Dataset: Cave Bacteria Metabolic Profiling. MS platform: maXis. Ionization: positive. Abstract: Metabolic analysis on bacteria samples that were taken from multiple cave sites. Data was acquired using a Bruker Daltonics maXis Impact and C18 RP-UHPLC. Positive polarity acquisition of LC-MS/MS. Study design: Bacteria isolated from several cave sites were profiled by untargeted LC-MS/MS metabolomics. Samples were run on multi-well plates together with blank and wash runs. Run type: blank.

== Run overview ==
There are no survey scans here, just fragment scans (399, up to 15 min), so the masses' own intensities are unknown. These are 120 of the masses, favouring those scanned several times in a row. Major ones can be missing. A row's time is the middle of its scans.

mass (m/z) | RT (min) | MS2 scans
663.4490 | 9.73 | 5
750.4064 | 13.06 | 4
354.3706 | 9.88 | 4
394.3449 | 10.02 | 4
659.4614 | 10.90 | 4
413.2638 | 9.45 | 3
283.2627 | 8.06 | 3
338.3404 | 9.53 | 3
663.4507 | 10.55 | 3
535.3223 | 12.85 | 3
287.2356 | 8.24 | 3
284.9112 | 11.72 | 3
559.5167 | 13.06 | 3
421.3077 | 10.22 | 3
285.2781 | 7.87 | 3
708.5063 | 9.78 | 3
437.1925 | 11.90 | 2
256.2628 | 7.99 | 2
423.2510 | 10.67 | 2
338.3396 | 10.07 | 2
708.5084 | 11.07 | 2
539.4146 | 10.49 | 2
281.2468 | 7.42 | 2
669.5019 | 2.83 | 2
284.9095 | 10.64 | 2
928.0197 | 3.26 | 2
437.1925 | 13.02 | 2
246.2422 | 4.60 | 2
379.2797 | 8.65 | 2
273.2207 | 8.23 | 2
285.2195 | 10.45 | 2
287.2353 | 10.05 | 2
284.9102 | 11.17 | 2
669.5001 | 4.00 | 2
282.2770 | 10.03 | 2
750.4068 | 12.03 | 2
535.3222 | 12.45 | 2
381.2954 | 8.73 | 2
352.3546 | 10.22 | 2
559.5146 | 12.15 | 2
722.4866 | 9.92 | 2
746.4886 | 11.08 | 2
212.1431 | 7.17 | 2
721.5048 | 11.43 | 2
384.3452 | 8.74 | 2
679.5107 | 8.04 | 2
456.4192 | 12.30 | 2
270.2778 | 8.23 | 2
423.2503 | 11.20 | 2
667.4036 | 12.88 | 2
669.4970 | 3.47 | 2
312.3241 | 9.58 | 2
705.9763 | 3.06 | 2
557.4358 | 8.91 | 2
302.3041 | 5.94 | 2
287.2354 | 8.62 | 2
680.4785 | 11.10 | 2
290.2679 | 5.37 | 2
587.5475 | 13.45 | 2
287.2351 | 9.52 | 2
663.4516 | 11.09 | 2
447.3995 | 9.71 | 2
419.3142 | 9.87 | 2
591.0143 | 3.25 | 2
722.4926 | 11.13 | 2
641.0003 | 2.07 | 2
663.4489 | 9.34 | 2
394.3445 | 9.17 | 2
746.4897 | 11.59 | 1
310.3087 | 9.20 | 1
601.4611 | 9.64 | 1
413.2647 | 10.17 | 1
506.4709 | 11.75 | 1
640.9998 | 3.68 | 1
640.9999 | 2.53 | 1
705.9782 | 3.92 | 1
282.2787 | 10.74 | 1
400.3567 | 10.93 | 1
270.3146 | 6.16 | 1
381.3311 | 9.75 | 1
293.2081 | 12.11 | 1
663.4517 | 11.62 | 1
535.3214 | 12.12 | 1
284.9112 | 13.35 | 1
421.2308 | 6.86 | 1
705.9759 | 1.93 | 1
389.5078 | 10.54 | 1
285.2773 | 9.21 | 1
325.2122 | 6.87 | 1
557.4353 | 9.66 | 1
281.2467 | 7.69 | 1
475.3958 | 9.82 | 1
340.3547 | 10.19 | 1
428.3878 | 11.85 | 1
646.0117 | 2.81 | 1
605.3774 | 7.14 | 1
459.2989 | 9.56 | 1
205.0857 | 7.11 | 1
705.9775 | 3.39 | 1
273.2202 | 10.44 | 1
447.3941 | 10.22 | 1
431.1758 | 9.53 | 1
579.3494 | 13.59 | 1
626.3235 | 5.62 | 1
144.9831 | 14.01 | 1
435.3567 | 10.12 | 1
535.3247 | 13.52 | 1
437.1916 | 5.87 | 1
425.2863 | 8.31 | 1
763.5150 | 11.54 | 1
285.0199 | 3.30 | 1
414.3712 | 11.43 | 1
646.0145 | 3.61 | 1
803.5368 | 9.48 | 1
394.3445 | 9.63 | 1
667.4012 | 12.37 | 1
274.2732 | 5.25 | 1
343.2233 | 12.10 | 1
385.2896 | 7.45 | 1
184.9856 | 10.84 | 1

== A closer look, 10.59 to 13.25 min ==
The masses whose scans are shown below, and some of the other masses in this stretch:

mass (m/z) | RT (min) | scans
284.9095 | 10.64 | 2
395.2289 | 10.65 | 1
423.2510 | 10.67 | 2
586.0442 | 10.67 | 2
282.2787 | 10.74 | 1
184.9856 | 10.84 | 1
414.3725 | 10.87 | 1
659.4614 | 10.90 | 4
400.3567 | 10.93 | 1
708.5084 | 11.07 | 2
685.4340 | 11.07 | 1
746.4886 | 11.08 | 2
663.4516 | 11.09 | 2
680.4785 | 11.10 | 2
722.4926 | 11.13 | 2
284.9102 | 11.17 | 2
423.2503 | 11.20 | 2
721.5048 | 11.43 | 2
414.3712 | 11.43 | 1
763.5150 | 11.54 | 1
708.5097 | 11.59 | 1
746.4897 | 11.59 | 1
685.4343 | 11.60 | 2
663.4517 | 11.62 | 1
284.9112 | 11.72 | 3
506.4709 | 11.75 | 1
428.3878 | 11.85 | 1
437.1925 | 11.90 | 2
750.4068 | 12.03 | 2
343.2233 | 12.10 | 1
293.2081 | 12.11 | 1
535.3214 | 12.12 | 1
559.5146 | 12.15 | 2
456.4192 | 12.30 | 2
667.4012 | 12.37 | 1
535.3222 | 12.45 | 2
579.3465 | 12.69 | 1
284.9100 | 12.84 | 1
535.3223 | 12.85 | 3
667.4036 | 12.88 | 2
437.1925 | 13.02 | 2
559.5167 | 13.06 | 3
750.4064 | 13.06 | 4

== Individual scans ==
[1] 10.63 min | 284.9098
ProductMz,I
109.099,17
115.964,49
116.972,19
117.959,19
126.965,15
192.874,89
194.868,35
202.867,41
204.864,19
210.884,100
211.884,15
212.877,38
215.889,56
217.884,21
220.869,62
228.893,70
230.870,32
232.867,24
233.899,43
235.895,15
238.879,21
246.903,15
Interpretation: Reads as inorganic or metal-containing ion. This scan alone may not settle the call.

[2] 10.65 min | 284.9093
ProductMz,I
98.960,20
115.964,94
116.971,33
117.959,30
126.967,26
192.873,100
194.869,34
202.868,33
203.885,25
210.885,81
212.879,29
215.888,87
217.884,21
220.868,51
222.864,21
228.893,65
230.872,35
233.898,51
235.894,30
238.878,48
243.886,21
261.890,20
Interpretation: Reads as inorganic or metal-containing ion.

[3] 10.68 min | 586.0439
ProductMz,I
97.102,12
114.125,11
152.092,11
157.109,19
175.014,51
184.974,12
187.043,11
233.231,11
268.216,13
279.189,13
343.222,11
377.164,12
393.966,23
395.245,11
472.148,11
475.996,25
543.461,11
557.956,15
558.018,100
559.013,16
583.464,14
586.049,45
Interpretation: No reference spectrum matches. No confident formula. Precursor loses C2H4 to 558.018. Small ions: 97.102 C7H13+.

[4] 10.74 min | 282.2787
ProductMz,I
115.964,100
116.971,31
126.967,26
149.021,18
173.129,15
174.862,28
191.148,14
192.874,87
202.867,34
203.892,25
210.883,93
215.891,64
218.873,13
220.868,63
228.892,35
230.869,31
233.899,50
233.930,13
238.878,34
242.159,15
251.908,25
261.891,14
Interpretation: Tentative composition C18H36NO+. Some main peaks are unassigned, so the spectrum may be mixed.

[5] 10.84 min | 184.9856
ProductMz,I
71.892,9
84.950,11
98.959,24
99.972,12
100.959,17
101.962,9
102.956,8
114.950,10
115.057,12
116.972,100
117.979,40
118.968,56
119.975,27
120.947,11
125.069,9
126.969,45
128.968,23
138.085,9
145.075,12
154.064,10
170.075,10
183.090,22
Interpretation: Reads as inorganic or metal-containing ion.

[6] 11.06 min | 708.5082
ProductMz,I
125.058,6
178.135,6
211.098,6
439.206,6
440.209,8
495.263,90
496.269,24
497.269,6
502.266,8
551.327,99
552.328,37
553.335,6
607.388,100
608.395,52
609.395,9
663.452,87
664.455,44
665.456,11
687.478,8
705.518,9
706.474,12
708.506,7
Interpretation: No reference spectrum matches. Formula candidates: C40H70NO9+ 0.13. Precursor loses C2H7N to 663.452.

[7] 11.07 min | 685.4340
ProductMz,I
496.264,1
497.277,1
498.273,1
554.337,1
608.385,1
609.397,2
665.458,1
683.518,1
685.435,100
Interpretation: Tentative composition C42H63NaO4P+. This ion alone may not settle the call.

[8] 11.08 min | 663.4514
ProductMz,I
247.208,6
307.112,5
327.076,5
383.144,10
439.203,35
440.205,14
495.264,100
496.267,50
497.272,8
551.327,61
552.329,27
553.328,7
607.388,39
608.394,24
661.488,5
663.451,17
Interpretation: [M+H]+, C42H63O4P, CC(C)(C)c1ccc(OP(=O)(Oc2ccc(C(C)(C)C)cc2C(C)(C)C)Oc2ccc(C(C)(C)C)cc2C(C)(C)C)c(C(C)(C)C)c1, Tris(2,4-di-tert-butylphenyl)phosphate [level 2].
Peak assignments: 327.076: C18H16O4P+; 383.144: C22H24O4P+; 439.203: C26H32O4P+; 495.264: C30H40O4P+; 551.327: C34H48O4P+; 607.388: C38H56O4P+; 663.451: C42H64O4P+ (precursor)

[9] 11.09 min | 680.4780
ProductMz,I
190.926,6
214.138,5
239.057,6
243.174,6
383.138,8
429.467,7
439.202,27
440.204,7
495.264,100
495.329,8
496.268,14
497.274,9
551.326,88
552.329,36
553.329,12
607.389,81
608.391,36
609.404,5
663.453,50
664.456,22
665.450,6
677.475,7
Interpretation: Comes out with scan 8, and together they fit one molecule, C42H63O4P, as [M+H]+ there and [M+NH4]+ here. The ion is then C42H67NO4P+.
Peak assignments: 243.174: C17H23O+; 383.138: C22H24O4P+; 439.202: C26H32O4P+; 495.264: C30H40O4P+; 551.326: C34H48O4P+; 607.389: C38H56O4P+; 609.404: C38H58O4P+; 663.453: C42H64O4P+

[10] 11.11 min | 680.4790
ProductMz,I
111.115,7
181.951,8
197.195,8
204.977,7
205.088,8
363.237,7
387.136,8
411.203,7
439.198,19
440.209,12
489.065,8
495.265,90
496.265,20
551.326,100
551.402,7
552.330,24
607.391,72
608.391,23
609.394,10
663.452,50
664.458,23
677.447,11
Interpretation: Comes out with scan 8, and the two masses fit one molecule, C42H63O4P, as [M+H]+ there and [M+NH4]+ here. So this ion is probably C42H67NO4P+.
Peak assignments: 495.265: C30H40O4P+; 496.265: C29H39NO4P+; 551.326: C34H48O4P+; 607.391: C38H56O4P+; 608.391: C37H55NO4P+; 663.452: C42H64O4P+

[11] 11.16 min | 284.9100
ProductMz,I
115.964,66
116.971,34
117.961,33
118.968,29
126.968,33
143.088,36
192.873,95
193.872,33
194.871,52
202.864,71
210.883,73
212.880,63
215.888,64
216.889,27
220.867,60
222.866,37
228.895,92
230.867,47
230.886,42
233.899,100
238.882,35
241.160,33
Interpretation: Reads as inorganic or metal-containing ion.

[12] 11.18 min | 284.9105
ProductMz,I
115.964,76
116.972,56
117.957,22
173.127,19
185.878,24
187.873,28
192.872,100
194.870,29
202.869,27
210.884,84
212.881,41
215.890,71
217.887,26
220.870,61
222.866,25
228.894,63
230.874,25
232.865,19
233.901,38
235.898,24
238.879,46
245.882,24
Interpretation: Reads as inorganic or metal-containing ion.

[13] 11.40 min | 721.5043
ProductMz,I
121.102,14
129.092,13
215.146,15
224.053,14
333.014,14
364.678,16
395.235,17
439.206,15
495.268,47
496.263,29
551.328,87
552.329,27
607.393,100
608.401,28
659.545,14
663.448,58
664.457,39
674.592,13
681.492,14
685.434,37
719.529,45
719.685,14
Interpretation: Tentative composition C44H70N2O4P+. This ion alone may not settle the call.
Peak assignments: 121.102: C9H13+; 439.206: C26H32O4P+; 495.268: C30H40O4P+; 496.263: C29H39NO4P+; 551.328: C34H48O4P+; 607.393: C38H56O4P+; 663.448: C42H64O4P+; 664.457: C41H63NO4P+

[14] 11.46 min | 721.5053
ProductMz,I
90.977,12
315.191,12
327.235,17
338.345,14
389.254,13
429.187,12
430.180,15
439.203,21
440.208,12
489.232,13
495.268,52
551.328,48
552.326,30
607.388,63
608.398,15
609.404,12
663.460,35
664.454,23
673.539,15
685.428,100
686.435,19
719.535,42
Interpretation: Tentative composition C44H70N2O4P+. This ion alone may not settle the call.
Peak assignments: 338.345: C22H44NO+; 389.254: C19H38N2O4P+; 439.203: C26H32O4P+; 495.268: C30H40O4P+; 551.328: C34H48O4P+; 552.326: C33H47NO4P+; 607.388: C38H56O4P+; 609.404: C38H58O4P+; 664.454: C41H63NO4P+

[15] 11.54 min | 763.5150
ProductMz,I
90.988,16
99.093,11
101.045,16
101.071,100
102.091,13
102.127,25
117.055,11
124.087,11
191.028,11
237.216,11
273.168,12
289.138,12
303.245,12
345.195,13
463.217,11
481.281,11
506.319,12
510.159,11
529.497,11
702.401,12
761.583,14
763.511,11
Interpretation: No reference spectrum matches. No confident formula. Small ions: 102.127 C6H16N+, 101.071 C4H9N2O+, 99.093 C5H11N2+.

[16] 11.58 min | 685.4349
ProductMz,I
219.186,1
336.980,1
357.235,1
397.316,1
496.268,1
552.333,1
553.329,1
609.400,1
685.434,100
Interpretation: C42H63NaO4P+; most likely C42H63O4P as [M+Na]+. No structure assigned. This ion alone may not settle the call.
Peak assignments: 609.400: C36H59NaO4P+; 685.434: C42H63NaO4P+ (precursor)

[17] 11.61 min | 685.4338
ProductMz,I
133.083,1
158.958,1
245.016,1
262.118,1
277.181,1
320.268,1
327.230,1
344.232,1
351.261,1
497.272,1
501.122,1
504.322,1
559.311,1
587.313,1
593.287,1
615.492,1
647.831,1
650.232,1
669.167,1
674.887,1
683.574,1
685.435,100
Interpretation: The ion is C42H63NaO4P+. This ion alone may not settle the call.

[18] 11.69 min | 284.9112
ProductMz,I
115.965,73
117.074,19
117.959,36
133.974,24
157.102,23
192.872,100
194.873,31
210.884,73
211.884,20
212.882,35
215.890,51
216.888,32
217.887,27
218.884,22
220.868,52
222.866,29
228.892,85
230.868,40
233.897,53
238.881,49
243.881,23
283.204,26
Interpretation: Reads as inorganic or metal-containing ion.

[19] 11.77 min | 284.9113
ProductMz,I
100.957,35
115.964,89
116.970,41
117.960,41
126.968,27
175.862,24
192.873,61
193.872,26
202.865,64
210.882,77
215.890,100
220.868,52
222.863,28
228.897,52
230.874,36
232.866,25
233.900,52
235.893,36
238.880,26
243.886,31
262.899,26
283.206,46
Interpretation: Reads as inorganic or metal-containing ion. This scan alone may not settle the call.

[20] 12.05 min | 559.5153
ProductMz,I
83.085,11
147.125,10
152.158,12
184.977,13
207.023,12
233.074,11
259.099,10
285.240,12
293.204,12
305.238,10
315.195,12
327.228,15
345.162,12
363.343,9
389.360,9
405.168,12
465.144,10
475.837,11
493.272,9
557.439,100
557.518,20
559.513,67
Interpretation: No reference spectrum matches. No confident formula. Small ions: 147.125 C5H15N4O+, 83.085 C6H11+.

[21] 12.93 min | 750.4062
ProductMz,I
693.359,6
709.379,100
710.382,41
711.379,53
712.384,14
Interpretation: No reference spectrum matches. Formula candidates: C39H60NO13+ 0.18.

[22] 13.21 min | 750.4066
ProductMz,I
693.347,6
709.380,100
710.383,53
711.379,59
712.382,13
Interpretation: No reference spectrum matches. Formula candidates: C39H60NO13+ 0.12.

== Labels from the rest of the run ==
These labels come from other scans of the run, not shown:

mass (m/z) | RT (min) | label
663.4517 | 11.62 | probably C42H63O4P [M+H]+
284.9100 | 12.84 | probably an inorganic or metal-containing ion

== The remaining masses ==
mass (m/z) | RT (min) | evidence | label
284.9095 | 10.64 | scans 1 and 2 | probably an inorganic or metal-containing ion
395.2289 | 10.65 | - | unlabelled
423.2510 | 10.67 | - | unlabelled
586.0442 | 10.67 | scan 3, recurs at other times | unlabelled (perhaps background, or a peak's tail)
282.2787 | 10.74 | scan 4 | tentatively C18H36NO+ (the spectrum may be mixed)
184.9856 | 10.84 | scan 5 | probably an inorganic or metal-containing ion
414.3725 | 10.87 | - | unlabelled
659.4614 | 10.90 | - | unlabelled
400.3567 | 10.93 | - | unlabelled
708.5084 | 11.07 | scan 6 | unlabelled
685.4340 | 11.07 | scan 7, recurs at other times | tentatively C42H63NaO4P+ (perhaps background, or a peak's tail)
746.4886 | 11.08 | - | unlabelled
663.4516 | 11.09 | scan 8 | putatively Tris(2,4-di-tert-butylphenyl)phosphate, C42H63O4P [M+H]+, usually a lab contaminant
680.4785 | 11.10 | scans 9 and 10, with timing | probably [M+NH4]+ of the molecule that gives 663.4516 (putatively Tris(2,4-di-tert-butylphenyl)phosphate), usually a lab contaminant
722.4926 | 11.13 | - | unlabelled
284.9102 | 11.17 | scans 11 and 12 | probably an inorganic or metal-containing ion
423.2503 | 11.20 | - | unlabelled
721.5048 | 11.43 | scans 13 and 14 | tentatively C44H70N2O4P+
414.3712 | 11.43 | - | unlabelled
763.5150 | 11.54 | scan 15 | unlabelled
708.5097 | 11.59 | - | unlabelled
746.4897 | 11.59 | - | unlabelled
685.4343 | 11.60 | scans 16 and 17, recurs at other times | probably C42H63O4P [M+Na]+ (perhaps background, or a peak's tail)
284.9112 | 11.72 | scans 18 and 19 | probably an inorganic or metal-containing ion
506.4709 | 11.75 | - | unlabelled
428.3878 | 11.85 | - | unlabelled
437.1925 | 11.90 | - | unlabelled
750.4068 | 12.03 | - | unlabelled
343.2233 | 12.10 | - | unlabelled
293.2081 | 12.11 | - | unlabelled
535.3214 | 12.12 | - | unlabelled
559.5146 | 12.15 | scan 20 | unlabelled
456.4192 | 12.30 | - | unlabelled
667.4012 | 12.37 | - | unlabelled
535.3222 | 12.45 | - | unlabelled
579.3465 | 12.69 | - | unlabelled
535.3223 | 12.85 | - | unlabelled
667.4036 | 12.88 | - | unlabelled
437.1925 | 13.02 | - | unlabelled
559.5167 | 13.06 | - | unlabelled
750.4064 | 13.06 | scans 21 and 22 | unlabelled

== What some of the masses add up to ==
- At 11.09 min, 2 masses probably come from one molecule, putatively Tris(2,4-di-tert-butylphenyl)phosphate (C42H63O4P), usually a lab contaminant: 663.4516 [M+H]+ and 680.4785 [M+NH4]+.